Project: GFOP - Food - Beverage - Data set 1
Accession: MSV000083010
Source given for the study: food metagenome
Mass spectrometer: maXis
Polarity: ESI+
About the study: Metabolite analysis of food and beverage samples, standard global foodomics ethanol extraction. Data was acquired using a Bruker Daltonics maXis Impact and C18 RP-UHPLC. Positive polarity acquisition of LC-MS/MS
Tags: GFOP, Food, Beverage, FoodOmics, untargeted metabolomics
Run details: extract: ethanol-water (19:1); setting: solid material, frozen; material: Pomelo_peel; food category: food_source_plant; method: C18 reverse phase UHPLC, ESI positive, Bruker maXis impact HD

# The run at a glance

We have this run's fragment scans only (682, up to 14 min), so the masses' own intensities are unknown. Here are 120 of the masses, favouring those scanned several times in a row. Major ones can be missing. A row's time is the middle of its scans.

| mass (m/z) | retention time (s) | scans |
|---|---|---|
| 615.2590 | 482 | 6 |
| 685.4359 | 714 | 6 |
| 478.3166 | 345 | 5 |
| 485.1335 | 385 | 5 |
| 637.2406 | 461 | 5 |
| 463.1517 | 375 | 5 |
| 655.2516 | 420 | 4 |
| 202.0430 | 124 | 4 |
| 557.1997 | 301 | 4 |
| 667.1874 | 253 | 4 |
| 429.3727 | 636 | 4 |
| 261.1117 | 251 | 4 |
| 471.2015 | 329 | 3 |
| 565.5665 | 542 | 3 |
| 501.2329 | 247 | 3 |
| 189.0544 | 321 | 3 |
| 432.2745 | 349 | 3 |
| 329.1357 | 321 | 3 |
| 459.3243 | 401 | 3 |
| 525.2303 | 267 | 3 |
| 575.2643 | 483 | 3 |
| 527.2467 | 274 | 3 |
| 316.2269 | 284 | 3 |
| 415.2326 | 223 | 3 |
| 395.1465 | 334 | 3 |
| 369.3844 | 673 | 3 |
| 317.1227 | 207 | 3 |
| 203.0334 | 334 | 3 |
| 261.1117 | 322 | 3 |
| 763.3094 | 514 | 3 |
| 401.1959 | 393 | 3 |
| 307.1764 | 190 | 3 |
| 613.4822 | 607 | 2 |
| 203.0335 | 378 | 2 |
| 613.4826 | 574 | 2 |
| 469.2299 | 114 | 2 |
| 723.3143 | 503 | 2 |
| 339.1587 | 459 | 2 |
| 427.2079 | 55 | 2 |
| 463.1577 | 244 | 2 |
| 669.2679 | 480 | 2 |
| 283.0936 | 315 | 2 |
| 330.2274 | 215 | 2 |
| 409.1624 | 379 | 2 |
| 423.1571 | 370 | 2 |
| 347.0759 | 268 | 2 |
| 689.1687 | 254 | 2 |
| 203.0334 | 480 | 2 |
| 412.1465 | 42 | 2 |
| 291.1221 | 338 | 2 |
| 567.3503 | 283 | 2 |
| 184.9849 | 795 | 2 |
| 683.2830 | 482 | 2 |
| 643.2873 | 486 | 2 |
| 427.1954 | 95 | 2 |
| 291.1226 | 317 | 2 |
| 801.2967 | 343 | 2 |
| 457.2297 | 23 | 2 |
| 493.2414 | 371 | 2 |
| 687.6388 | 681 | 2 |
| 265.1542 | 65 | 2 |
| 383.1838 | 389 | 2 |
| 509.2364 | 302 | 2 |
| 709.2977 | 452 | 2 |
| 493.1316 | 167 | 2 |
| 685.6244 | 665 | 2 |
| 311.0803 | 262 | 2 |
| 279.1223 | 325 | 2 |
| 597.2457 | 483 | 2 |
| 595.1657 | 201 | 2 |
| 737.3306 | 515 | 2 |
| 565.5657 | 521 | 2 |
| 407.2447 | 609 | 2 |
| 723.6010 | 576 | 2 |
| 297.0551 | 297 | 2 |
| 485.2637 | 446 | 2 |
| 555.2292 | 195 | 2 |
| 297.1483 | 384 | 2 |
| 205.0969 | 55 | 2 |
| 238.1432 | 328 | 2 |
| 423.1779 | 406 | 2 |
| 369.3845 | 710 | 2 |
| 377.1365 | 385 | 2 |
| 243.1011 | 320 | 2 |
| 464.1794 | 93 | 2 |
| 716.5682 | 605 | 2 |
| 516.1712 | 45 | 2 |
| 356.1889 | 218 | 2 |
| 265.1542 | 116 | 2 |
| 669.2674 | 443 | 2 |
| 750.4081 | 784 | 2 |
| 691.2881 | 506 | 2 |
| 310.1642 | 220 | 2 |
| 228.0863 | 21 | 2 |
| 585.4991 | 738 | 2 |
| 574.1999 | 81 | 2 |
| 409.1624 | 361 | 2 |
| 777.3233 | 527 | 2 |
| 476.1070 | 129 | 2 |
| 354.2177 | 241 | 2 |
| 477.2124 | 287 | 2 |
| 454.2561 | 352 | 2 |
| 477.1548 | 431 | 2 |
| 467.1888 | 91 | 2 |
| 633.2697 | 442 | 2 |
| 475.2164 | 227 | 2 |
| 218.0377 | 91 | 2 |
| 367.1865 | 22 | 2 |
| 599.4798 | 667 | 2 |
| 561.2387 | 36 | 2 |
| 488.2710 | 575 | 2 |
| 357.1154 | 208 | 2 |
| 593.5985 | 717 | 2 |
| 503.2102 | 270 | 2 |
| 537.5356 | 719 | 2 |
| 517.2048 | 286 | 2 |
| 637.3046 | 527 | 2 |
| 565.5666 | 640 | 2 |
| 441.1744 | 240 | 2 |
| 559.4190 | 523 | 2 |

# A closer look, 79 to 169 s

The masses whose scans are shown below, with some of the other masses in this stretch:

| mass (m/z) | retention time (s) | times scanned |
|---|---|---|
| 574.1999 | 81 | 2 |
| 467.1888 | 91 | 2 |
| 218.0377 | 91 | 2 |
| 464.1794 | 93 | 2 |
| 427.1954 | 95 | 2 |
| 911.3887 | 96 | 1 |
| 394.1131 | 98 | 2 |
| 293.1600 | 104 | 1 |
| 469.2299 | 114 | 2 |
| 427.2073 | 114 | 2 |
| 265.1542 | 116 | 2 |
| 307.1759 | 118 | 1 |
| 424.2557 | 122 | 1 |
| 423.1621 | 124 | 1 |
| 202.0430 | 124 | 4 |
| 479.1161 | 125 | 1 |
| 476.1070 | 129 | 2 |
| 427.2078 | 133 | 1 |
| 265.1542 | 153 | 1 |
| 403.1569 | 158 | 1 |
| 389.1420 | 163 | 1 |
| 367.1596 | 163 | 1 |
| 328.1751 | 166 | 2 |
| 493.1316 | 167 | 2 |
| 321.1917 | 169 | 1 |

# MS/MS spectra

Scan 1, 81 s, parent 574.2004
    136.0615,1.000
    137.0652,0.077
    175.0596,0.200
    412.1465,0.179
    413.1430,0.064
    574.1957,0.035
Neutral losses: C6H10O5 to 412.1465. Low-mass fragments fit 136.0615 C5H6N5+. No formula scored well. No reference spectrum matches.

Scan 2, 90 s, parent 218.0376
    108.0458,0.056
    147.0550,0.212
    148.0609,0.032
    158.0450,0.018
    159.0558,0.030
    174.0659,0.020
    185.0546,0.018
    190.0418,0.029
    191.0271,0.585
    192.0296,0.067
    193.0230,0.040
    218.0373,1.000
Ion formula probably C10H8N3OS+. The call may need more than this one scan.
Peaks: 147.0550 = C8H7N2O+ | 159.0558 = C9H7N2O+ | 191.0271 = C9H7N2OS+ | 218.0373 = C10H8N3OS+ precursor
Ranked candidates for C10H7N3OS [M+H]+: 5-Hydroxythiabendazole, Oc1ccc2nc(-c3cscn3)[nH]c2c1, p=0.51 | 2-(1,3-thiazol-4-yl)-1H-benzimidazol-4-ol, Oc1cccc2[nH]c(-c3cscn3)nc12, p=0.03 | none of these, p=0.46

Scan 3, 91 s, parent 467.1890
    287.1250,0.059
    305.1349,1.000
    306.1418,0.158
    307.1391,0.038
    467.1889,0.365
C21H32NaO10+; most likely C21H32O10 as [M+Na]+. No structure assigned.
Peaks: 287.1250 = C15H20NaO4+ | 305.1349 = C15H22NaO5+ | 467.1889 = C21H32NaO10+ precursor

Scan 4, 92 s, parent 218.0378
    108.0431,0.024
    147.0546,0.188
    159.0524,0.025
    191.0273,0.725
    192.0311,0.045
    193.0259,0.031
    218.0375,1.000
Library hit: 5-Hydroxythiabendazole; C10H7N3OS; [M+H]+; Oc1ccc2nc(-c3cscn3)[nH]c2c1. (Organoheterocyclic compounds / Benzimidazoles).
Peaks: 147.0546 = C8H7N2O+ | 191.0273 = C9H7N2OS+ | 218.0375 = C10H8N3OS+ precursor

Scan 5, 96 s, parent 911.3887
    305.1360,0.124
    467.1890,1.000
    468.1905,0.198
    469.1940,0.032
Elutes with scan 3, and together they fit one molecule, C21H32O10, as [M+Na]+ there and [2M+Na]+ here. That would make the ion C42H64NaO20+.
Peaks: 305.1360 = C15H22NaO5+

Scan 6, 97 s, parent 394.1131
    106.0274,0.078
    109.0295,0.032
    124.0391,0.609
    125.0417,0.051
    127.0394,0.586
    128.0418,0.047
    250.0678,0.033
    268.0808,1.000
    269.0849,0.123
C18H20NO9+; most likely C18H19NO9 as [M+H]+. No structure assigned.
Peaks: 124.0391 = C6H6NO2+ | 127.0394 = C6H7O3+ | 268.0808 = C12H14NO6+
Ranked candidates for C18H19NO9 [M+H]+: Cc1occc(=O)c1OC1OC(COC(=O)c2cccnc2)C(O)C(O)C1O (in silico), p=0.23 | none of these, p=0.77

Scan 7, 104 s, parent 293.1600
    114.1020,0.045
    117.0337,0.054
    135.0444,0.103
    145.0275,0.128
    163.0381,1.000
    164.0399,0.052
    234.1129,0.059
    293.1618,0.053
[M+H]+ of C14H20N4O3; a weak lead is Caffeoylagmatine, NC(N)=NCCCCNC(=O)C=Cc1ccc(O)c(O)c1 or something close to it. Likely class: Cinnamic acids and derivatives.
Peaks: 114.1020 = C5H12N3+ | 117.0337 = C8H5O+ | 135.0444 = C8H7O2+ | 145.0275 = C9H5O2+ | 163.0381 = C9H7O3+ | 234.1129 = C13H16NO3+ | 293.1618 = C14H21N4O3+ precursor
Ranked candidates for C14H20N4O3 [M+H]+: Caffeoylagmatine, NC(N)=NCCCCNC(=O)C=Cc1ccc(O)c(O)c1, p=0.44 | NCCCCN=C(N)NC(=O)C=Cc1ccc(O)c(O)c1, p=0.04 | none of these, p=0.52

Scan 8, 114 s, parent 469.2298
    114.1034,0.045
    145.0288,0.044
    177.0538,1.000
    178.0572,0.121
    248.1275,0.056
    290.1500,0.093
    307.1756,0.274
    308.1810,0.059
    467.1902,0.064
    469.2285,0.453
C21H33N4O8+; most likely C21H32N4O8 as [M+H]+. No structure assigned.
Peaks: 145.0288 = C9H5O2+ | 177.0538 = C10H9O3+ | 248.1275 = C14H18NO3+ | 290.1500 = C15H20N3O3+ | 307.1756 = C15H23N4O3+ | 469.2285 = C21H33N4O8+ precursor

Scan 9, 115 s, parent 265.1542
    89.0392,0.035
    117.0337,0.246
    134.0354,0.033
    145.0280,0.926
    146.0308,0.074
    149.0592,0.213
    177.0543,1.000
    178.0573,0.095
Feruloylputrescine, C14H20N2O3, [M+H]+, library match (level 2). SMILES COc1cc(C=CC(=O)NCCCCN)ccc1O A positional isomer or stereoisomer could give the same spectrum. Class: Phenylpropanoids and polyketides / Cinnamic acids and derivatives.
Peaks: 89.0392 = C7H5+ | 117.0337 = C8H5O+ | 145.0280 = C9H5O2+ | 149.0592 = C9H9O2+ from *C=Cc1ccc(O)c(OC)c1 | 177.0543 = C10H9O3+ feruloyl acylium

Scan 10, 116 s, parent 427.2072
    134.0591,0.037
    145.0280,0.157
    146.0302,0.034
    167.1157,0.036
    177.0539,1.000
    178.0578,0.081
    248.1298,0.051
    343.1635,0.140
C20H31N2O8+; most likely C20H30N2O8 as [M+H]+. No structure assigned. Likely class: Cinnamic acids and derivatives.
Peaks: 145.0280 = C9H5O2+ | 177.0539 = C10H9O3+ | 343.1635 = C19H23N2O4+
Ranked candidates for C20H30N2O8 [M+H]+: COc1cc(C=CC(=O)NCCCCNCC(=O)C(O)C(O)C(O)CO)ccc1O (in silico), p=0.21 | none of these, p=0.79

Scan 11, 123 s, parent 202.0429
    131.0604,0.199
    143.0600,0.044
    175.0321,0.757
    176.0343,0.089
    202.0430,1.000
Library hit: Thiabendazole; C10H7N3S; [M+H]+; c1ccc2[nH]c(-c3cscn3)nc2c1. No standard was run, so an isomer is possible. Class: Organoheterocyclic compounds / Benzimidazoles.
Peaks: 131.0604 = C8H7N2+ | 143.0600 = C9H7N2+ | 175.0321 = C9H7N2S+ | 202.0430 = C10H8N3S+ precursor

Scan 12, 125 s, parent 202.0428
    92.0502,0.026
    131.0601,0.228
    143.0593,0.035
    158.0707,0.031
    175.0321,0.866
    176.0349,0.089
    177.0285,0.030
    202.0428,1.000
[M+H]+, C10H7N3S, c1(-c2nc3ccccc3[nH]2)cscn1, Thiabendazole [level 2]. Compound class: Organoheterocyclic compounds / Benzimidazoles.
Peaks: 92.0502 = C6H6N+ | 131.0601 = C8H7N2+ | 143.0593 = C9H7N2+ | 158.0707 = C9H8N3+ | 175.0321 = C9H7N2S+ | 202.0428 = C10H8N3S+ precursor

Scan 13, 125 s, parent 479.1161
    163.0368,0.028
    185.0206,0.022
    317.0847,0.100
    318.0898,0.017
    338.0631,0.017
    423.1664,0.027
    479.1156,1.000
Likely apiosylskimmin, O=c1ccc2ccc(OC3OC(COC4OCC(O)(CO)C4O)C(O)C(O)C3O)cc2o1 or a close isomer (C20H24O12, [M+Na]+). Likely class: Coumarins and derivatives.
Peaks: 163.0368 = C7H8NaO3+ | 185.0206 = C9H6NaO3+ | 317.0847 = C11H18NaO9+ | 338.0631 = C15H14O9+• | 479.1156 = C20H24NaO12+ precursor
Ranked candidates for C20H24O12 [M+Na]+: apiosylskimmin, O=c1ccc2ccc(OC3OC(COC4OCC(O)(CO)C4O)C(O)C(O)C3O)cc2o1, p=0.47 | O=c1ccc2ccc(OC3OC(CO)C(O)C(O)C3OC3OCC(O)(CO)C3O)cc2o1, p=0.18 | O=c1ccc2ccc(OC3OC(COC4OCC(O)C(O)C4O)C(O)C(O)C3O)cc2o1, p=0.07 | none of these, p=0.28

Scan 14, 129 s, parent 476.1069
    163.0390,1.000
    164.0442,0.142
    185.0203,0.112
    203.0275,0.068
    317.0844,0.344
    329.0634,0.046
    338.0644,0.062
Formula candidates: C20H24NNaO9P+ 0.18. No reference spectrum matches.

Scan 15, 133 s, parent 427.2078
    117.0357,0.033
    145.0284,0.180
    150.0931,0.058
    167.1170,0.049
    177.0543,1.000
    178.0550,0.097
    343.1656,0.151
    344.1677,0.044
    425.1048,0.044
C20H31N2O8+; most likely C20H30N2O8 as [M+H]+. No structure assigned. Likely class: Cinnamic acids and derivatives.
Peaks: 145.0284 = C9H5O2+ | 167.1170 = C9H15N2O+ | 177.0543 = C10H9O3+ | 343.1656 = C19H23N2O4+
Ranked candidates for C20H30N2O8 [M+H]+: COc1cc(C=CC(=O)NCCCCNCC(=O)C(O)C(O)C(O)CO)ccc1O (in silico), p=0.21 | none of these, p=0.79

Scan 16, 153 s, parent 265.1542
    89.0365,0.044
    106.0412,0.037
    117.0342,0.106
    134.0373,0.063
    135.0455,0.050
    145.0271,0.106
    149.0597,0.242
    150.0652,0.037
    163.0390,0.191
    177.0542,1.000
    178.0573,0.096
Feruloylputrescine, COc1cc(C=CC(=O)NCCCCN)ccc1O; C14H20N2O3, [M+H]+. No standard was run. Likely class: Cinnamic acids and derivatives.
Peaks: 117.0342 = C8H5O+ | 149.0597 = C9H9O2+ from *C=Cc1ccc(O)c(OC)c1 | 163.0390 = C9H7O3+ caffeoyl acylium | 177.0542 = C10H9O3+ feruloyl acylium
Ranked candidates for C14H20N2O3 [M+H]+: Feruloylputrescine, COc1cc(C=CC(=O)NCCCCN)ccc1O, p=0.93 | none of these, p=0.07

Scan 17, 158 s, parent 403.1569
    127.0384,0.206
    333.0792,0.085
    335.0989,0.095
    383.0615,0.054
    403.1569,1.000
Ion formula probably C16H28NaO10+.
Peaks: 127.0384 = C6H7O3+ | 333.0792 = C11H18NaO10+ | 403.1569 = C16H28NaO10+ precursor
Ranked candidates for C16H28O10 [M+Na]+: C=CC(C)(C)OC1OC(COC2OCC(O)(CO)C2O)C(O)C(O)C1O, p=0.12 | none of these, p=0.88

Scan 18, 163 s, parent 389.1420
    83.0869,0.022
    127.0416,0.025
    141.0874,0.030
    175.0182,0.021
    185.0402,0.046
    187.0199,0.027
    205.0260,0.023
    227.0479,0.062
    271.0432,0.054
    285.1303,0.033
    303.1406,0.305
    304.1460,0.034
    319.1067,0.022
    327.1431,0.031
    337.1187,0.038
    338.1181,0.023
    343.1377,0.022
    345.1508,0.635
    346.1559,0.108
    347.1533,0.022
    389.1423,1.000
C15H26NaO10+; most likely C15H26O10 as [M+Na]+. No structure assigned. A better scan would help confirm this.
Peaks: 141.0874 = C6H14NaO2+ | 285.1303 = C12H22NaO6+ | 303.1406 = C12H24NaO7+ | 345.1508 = C14H26NaO8+ | 389.1423 = C15H26NaO10+ precursor
Ranked candidates for C15H26O10 [M+Na]+: CC(C)OC1OC(COC(=O)CC(C)(O)CC(=O)O)C(O)C(O)C1O, p=0.31 | CC(C)OC1OC(CO)C(OC(=O)CC(C)(O)CC(=O)O)C(O)C1O, p=0.08 | none of these, p=0.61

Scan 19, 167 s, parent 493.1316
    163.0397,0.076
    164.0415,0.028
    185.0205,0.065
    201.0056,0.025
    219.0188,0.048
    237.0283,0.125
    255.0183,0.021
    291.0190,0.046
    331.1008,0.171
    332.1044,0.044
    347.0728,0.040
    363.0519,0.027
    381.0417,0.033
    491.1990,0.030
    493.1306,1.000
Ion formula probably C23H25O12+. A better scan would help confirm this.

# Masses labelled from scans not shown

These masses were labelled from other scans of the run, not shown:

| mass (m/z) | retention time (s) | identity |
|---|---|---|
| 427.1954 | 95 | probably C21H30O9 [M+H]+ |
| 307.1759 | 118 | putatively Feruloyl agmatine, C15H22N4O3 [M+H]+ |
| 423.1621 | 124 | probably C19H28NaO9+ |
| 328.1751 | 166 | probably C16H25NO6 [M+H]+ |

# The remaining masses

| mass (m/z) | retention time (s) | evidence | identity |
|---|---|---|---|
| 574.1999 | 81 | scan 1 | no label |
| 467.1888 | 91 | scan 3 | probably C21H32O10 [M+Na]+ |
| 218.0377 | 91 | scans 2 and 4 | putatively 5-Hydroxythiabendazole, C10H7N3OS [M+H]+ |
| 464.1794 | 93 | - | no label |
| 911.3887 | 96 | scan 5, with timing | probably [2M+Na]+ of the molecule that gives 467.1888 (C21H32O10) |
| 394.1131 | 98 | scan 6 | probably C18H19NO9 [M+H]+ |
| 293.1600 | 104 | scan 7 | tentatively Caffeoylagmatine or an isomer, C14H20N4O3 [M+H]+ |
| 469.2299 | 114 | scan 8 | probably C21H32N4O8 [M+H]+ |
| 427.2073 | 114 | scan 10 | probably C20H30N2O8 [M+H]+ |
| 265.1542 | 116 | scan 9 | putatively Feruloylputrescine, C14H20N2O3 [M+H]+ |
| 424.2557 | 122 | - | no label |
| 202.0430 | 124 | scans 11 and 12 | putatively Thiabendazole, C10H7N3S [M+H]+ |
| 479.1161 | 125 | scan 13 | likely apiosylskimmin or an isomer, C20H24O12 [M+Na]+ |
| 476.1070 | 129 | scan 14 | no label |
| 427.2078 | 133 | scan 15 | probably C20H30N2O8 [M+H]+ |
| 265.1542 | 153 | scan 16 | Feruloylputrescine, C14H20N2O3 [M+H]+ |
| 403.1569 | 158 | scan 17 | tentatively C16H28NaO10+ |
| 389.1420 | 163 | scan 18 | probably C15H26O10 [M+Na]+ |
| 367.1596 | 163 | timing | probably [M+H]+ of the molecule that gives 389.1420 (C15H26O10) |
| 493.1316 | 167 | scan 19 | tentatively C23H25O12+ |
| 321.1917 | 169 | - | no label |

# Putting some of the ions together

- At 91 s, 2 masses probably come from one molecule, C21H32O10: 467.1888 [M+Na]+ and 911.3887 [2M+Na]+.
- At 163 s, 2 masses probably come from one molecule, C15H26O10: 389.1420 [M+Na]+ and 367.1596 [M+H]+.